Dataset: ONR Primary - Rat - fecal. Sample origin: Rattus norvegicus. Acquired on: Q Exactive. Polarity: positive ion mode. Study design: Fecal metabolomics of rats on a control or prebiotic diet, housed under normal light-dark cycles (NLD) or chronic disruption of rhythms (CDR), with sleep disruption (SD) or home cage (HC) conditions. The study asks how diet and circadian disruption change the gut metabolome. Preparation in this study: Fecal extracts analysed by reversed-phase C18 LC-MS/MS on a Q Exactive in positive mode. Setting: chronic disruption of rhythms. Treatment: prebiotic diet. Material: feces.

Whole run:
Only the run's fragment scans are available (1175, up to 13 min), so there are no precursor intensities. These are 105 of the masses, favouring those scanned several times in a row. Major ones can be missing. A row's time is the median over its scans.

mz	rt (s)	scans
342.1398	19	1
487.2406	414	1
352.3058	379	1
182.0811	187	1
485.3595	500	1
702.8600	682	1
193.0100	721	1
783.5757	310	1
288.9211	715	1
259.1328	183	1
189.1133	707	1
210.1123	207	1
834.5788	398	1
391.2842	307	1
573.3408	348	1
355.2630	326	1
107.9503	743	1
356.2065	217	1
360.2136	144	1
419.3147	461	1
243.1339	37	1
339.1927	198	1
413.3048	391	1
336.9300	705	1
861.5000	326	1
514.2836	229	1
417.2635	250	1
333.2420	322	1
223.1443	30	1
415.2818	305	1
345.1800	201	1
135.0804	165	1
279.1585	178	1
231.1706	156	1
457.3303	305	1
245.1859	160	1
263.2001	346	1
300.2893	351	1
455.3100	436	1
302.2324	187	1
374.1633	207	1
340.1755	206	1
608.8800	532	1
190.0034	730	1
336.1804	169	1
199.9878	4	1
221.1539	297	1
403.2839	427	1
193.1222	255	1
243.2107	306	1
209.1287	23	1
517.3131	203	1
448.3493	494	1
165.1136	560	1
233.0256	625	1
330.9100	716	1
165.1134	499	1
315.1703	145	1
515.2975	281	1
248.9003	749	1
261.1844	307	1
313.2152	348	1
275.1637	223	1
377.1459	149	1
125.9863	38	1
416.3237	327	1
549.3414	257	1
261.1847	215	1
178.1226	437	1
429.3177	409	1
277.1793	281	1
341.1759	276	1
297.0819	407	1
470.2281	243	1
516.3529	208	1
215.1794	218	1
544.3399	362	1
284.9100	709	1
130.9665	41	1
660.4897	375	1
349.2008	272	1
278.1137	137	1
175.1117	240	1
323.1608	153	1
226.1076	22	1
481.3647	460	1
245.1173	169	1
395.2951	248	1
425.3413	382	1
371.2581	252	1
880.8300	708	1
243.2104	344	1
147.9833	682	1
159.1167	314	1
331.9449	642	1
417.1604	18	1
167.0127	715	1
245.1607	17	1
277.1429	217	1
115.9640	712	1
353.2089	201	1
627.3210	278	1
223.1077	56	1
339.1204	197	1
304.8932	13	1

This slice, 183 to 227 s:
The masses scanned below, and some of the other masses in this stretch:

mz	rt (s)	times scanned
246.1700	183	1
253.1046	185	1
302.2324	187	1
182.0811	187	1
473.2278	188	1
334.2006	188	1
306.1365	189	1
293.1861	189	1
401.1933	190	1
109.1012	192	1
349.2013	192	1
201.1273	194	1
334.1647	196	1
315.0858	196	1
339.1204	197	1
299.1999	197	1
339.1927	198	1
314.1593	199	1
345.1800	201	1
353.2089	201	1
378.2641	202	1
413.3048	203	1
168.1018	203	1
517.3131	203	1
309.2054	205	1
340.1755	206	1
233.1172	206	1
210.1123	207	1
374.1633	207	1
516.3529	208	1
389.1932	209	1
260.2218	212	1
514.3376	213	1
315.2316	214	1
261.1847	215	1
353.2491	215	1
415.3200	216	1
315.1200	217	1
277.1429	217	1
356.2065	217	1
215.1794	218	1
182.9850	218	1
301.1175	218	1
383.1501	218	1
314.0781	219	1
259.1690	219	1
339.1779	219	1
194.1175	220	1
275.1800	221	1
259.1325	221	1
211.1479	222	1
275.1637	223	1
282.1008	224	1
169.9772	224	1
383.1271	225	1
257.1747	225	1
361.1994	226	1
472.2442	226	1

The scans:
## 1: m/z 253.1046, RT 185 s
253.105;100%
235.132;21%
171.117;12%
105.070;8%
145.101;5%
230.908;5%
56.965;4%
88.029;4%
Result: Ion formula probably C11H18NaO5+. This ion alone may not settle the call.

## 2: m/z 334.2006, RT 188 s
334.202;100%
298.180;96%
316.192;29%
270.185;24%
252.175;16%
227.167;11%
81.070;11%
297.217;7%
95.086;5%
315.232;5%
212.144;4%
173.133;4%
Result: C19H28NO4+; most likely C19H27NO4 as [M+H]+. No structure assigned.
Ranked candidates for C19H27NO4 [M+H]+: Drotebanol, COc1ccc2c(c1OC)C13CCN(C)C(C2)C1(O)CCC(O)C3 0.31; none of these 0.69
Fragment ions: 81.070 C6H9+; 95.086 C7H11+; 173.133 C13H17+; 212.144 C15H18N+; 227.167 C16H21N+•; 252.175 C18H22N+; 270.185 C18H24NO+; 298.180 C19H24NO2+; 316.192 C19H26NO3+; 334.202 precursor

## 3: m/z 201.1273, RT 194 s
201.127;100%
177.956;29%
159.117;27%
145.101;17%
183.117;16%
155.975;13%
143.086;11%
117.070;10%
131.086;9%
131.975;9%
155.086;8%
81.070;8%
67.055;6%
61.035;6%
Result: Composition C14H17O+; not identified further.
Ranked candidates for C14H16O [M+H]+: tetracyclo[9.3.0.01,4.05,9]tetradeca-7,10-dien-2-one, O=C1CC2C3CC=CC3C=C3CCCC132 0.08; C=C1C2C3CC4C2C(=O)C2(C)C1C3C42C 0.04; none of these 0.88
Fragment ions: 67.055 C5H7+; 81.070 C6H9+; 117.070 C9H9+; 131.086 C10H11+; 143.086 C11H11+; 145.101 C11H13+; 155.086 C12H11+; 159.117 C12H15+; 183.117 C14H15+; 201.127 precursor

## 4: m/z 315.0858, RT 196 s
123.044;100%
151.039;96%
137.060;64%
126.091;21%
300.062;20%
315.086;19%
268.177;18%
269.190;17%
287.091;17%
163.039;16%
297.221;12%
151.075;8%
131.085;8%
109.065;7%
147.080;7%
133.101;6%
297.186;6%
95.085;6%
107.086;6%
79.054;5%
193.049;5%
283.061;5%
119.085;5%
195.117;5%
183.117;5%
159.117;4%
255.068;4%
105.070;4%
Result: Likely Pisatin, COc1ccc2c(c1)OCC1(O)c3cc4c(cc3OC21)OCO4 (C17H14O6, [M+H]+).
Ranked candidates for C17H14O6 [M+H]+: Pisatin, COc1ccc2c(c1)OCC1(O)c3cc4c(cc3OC21)OCO4 0.80; COC1Oc2cc(O)ccc2C2Oc3cc4c(cc3C12)OCO4 0.06; COc1cc2c(cc1O)C1Oc3cc4c(cc3C1CO2)OCO4 0.04; none of these 0.10
Fragment ions: 79.054 C6H7+; 105.070 C8H9+; 109.065 C7H9O+; 119.085 C9H11+; 123.044 C7H7O2+; 131.085 C10H11+; 137.060 C8H9O2+; 147.080 C10H11O+; 151.039 C8H7O3+; 151.075 C9H11O2+; 163.039 C9H7O3+; 183.117 C14H15+; 193.049 C10H9O4+; 283.061 C16H11O5+; 287.091 C16H15O5+; 300.062 C16H12O6+•; 315.086 precursor

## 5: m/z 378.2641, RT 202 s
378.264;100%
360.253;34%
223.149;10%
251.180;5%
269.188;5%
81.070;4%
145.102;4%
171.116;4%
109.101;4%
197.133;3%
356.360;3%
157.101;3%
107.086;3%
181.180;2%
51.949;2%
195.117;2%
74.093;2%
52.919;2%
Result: Composition C22H36NO4+; not identified further.
Fragment ions: 81.070 C6H9+; 107.086 C8H11+; 109.101 C8H13+; 145.102 C11H13+; 157.101 C12H13+; 171.116 C13H15+; 195.117 C15H15+; 197.133 C15H17+; 251.180 C19H23+; 360.253 C22H34NO3+; 378.264 precursor

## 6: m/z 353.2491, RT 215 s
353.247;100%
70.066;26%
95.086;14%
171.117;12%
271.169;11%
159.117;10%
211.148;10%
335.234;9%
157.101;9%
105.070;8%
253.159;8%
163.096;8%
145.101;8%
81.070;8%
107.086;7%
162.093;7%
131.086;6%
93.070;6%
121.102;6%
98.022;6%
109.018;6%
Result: Low-mass fragments fit 171.117 C13H15+, 159.117 C12H15+, 145.101 C11H13+, 131.086 C10H11+, 121.102 C9H13+, 107.086 C8H11+, 105.070 C8H9+, 95.086 C7H11+, 93.070 C7H9+, 81.070 C6H9+, 70.066 C4H8N+.

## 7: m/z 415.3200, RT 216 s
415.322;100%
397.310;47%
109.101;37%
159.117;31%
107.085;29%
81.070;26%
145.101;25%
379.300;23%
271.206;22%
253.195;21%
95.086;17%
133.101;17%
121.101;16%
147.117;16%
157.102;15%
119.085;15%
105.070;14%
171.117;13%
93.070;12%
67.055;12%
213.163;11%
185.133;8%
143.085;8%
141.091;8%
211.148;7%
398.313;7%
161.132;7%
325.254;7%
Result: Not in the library, but it fragments like Solasodine (CC1CCC2(NC1)OC1CC3C4CC=C5CC(O)CCC5(C)C4CCC3(C)C1C2C) offset by +0.9840 = +O -HN. That gives C27H42O3 ([M+H]+). The scaffold is a hypothesis.
Fragment ions: 67.055 C5H7+; 81.070 C6H9+; 93.070 C7H9+; 95.086 C7H11+; 105.070 C8H9+; 107.085 C8H11+; 109.101 C8H13+; 119.085 C9H11+; 121.101 C9H13+; 133.101 C10H13+; 143.085 C11H11+; 145.101 C11H13+; 147.117 C11H15+; 157.102 C12H13+; 159.117 C12H15+; 161.132 C12H17+; 171.117 C13H15+; 185.133 C14H17+; 211.148 C16H19+; 213.163 C16H21+; 253.195 C19H25+; 271.206 C19H27O+; 397.310 C27H41O2+; 415.322 precursor

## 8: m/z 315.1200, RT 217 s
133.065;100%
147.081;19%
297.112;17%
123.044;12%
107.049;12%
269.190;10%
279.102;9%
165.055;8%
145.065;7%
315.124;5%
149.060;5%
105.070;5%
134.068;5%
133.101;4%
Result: Ion formula probably C16H20NaO5+. This ion alone may not settle the call.
Fragment ions: 105.070 C8H9+; 107.049 C7H7O+; 123.044 C7H7O2+; 133.065 C9H9O+; 133.101 C10H13+; 145.065 C10H9O+; 147.081 C10H11O+; 149.060 C9H9O2+; 165.055 C9H9O3+; 315.124 precursor

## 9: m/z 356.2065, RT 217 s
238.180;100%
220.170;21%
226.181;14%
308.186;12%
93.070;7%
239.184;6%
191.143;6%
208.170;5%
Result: C18H30NO6+; most likely C18H29NO6 as [M+H]+. No structure assigned.
Fragment ions: 93.070 C7H9+; 191.143 C13H19O+; 208.170 C13H22NO+; 220.170 C14H22NO+; 226.181 C13H24NO2+; 238.180 C14H24NO2+; 308.186 C17H26NO4+

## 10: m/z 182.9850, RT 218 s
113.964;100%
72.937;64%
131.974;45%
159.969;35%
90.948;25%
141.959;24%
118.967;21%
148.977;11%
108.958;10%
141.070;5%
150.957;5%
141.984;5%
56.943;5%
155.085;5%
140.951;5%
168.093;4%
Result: Reads as inorganic or metal-containing ion.

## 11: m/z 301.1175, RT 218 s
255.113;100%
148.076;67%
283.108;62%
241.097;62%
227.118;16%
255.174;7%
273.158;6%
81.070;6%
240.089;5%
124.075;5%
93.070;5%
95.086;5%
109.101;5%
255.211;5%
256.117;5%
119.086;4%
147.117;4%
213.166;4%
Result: C16H17N2O4+; most likely C16H16N2O4 as [M+H]+. No structure assigned.
Ranked candidates for C16H16N2O4 [M+H]+: C=CC1=C(C)C(=CC2=C(C)C(=CCC(=O)O)C(=O)N2)NC1=O (in silico) 0.05; C=CC1=C(C)C(=O)NC1=CC1=C(C)C(=CCC(=O)O)C(=O)N1 (in silico) 0.05; none of these 0.90
Fragment ions: 81.070 C6H9+; 93.070 C7H9+; 95.086 C7H11+; 109.101 C8H13+; 119.086 C9H11+; 124.075 C7H10NO+; 148.076 C9H10NO+; 227.118 C14H15N2O+; 241.097 C14H13N2O2+; 255.113 C15H15N2O2+; 283.108 C16H15N2O3+

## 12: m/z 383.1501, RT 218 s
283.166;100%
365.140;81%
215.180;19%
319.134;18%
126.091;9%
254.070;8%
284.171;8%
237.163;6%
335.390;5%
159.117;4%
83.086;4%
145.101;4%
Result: Ion formula probably C17H28NaO6S+.
Fragment ions: 83.086 C6H11+; 145.101 C11H13+; 159.117 C12H15+; 215.180 C16H23+; 319.134 C16H24NaO3S+; 365.140 C17H26NaO5S+

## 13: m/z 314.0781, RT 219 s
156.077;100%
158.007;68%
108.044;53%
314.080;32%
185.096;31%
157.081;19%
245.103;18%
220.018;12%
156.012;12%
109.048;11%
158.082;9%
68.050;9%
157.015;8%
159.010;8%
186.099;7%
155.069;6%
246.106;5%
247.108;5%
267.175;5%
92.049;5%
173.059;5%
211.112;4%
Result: Low-mass fragments fit 156.077 C6H10N3O2+, 108.044 C6H6NO+, 68.050 C4H6N+.

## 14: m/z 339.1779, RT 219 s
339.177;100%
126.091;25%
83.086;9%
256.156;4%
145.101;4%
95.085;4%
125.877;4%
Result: Low-mass fragments fit 145.101 C11H13+, 126.091 C7H12NO+, 95.085 C7H11+, 83.086 C6H11+.

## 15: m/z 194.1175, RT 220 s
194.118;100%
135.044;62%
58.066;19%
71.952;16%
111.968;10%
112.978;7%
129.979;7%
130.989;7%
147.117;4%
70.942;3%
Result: C11H16NO2+; most likely C11H16NO2 as [M]+. No structure assigned.
Ranked candidates for C11H16NO2 [M]+: (4-carboxyphenyl)methyl-trimethylazanium, C[N+](C)(C)Cc1ccc(C(=O)O)cc1 0.48; (3-carboxyphenyl)methyl-trimethylazanium, C[N+](C)(C)Cc1cccc(C(=O)O)c1 0.03; none of these 0.49
Fragment ions: 58.066 C3H8N+; 135.044 C8H7O2+; 194.118 precursor

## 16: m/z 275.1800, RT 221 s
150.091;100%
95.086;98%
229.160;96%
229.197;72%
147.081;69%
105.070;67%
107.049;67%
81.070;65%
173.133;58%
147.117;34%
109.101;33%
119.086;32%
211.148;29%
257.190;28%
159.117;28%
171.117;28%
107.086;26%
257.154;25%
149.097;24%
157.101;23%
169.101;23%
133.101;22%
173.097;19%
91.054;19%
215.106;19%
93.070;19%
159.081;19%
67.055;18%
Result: Low-mass fragments fit 171.117 C13H15+, 169.101 C13H13+, 157.101 C12H13+, 119.086 C9H11+, 109.101 C8H13+, 105.070 C8H9+, 95.086 C7H11+, 93.070 C7H9+, 91.054 C7H7+, 81.070 C6H9+, 67.055 C5H7+.

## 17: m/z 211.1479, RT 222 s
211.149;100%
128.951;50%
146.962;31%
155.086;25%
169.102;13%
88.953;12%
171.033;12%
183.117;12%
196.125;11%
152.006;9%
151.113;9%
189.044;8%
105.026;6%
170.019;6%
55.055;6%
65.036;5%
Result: Composition C16H19+; not identified further. This scan alone may not settle the call.

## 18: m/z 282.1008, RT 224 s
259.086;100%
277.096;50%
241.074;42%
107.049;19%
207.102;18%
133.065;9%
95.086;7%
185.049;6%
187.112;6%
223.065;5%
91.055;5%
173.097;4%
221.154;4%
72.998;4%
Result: Reads as metal adduct ion. This scan alone may not settle the call.

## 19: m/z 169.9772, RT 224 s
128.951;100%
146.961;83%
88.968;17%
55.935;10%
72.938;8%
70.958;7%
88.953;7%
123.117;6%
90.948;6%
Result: Reads as inorganic or metal-containing ion.

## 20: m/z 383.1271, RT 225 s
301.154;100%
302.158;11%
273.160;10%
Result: Formula candidates: C17H23N2O6S+, score 0.51. If right, neutral C17H22N2O6S, [M+H]+. If C17H23N2O6S+: fragments: 301.154 C17H21N2O3+, 273.160 C16H21N2O2+.

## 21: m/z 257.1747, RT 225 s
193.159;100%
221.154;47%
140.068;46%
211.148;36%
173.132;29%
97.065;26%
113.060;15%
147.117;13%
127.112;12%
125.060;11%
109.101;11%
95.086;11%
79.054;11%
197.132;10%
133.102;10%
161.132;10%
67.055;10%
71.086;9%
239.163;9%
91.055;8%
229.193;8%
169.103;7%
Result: C14H25O4+; most likely C14H24O4 as [M+H]+. No structure assigned.
Fragment ions: 67.055 C5H7+; 71.086 C5H11+; 79.054 C6H7+; 91.055 C7H7+; 95.086 C7H11+; 97.065 C6H9O+; 109.101 C8H13+; 113.060 C6H9O2+; 125.060 C7H9O2+; 127.112 C8H15O+; 133.102 C10H13+; 147.117 C11H15+; 161.132 C12H17+; 173.132 C13H17+; 193.159 C13H21O+; 221.154 C14H21O2+

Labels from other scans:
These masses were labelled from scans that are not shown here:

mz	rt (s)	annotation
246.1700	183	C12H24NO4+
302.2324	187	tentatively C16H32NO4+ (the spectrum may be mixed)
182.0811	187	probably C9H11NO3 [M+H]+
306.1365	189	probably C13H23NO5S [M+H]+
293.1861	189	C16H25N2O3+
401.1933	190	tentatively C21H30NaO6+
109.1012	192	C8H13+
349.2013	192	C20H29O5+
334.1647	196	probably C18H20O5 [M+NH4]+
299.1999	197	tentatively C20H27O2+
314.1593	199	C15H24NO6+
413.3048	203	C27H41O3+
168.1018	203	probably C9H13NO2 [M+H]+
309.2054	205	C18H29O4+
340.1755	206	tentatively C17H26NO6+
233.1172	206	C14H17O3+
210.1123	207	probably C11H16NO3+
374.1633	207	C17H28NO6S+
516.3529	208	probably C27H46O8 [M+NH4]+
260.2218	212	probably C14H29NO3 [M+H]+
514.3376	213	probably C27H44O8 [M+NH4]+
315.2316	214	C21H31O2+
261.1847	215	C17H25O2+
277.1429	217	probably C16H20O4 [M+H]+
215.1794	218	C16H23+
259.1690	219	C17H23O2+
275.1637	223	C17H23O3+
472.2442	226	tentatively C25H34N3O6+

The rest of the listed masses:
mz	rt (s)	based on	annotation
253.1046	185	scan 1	tentatively C11H18NaO5+
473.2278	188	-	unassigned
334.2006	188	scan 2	probably C19H27NO4 [M+H]+
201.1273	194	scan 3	C14H17O+
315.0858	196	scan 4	likely Pisatin, C17H14O6 [M+H]+
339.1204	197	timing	probably [M+Na]+ of the molecule that gives 334.1647 (C18H20O5)
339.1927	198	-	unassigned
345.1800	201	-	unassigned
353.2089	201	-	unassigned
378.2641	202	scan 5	C22H36NO4+
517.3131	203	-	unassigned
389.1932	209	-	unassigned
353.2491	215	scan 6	unassigned
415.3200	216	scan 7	probably C27H42O3 [M+H]+
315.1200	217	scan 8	tentatively C16H20NaO5+
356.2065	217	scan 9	probably C18H29NO6 [M+H]+
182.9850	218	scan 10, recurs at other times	probably an inorganic or metal-containing ion (perhaps background, or a peak's tail)
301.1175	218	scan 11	probably C16H16N2O4 [M+H]+
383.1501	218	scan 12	tentatively C17H28NaO6S+
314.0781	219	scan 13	unassigned
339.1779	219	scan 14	unassigned
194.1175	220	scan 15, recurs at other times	probably C11H16NO2 [M]+ (perhaps background, or a peak's tail)
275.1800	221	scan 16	unassigned
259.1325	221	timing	probably [M+H-H2O]+ of the molecule that gives 277.1429 (C16H20O4)
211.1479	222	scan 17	probably C16H19+
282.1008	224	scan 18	probably a metal adduct ion
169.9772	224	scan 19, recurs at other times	probably an inorganic or metal-containing ion (perhaps background, or a peak's tail)
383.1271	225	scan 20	unassigned
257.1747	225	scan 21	probably C14H24O4 [M+H]+
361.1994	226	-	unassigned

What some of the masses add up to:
- At 196 s, 2 masses probably come from one molecule, C18H20O5: 334.1647 [M+NH4]+ and 339.1204 [M+Na]+.
- At 217 s, 2 masses probably come from one molecule, C16H20O4: 277.1429 [M+H]+ and 259.1325 [M+H-H2O]+.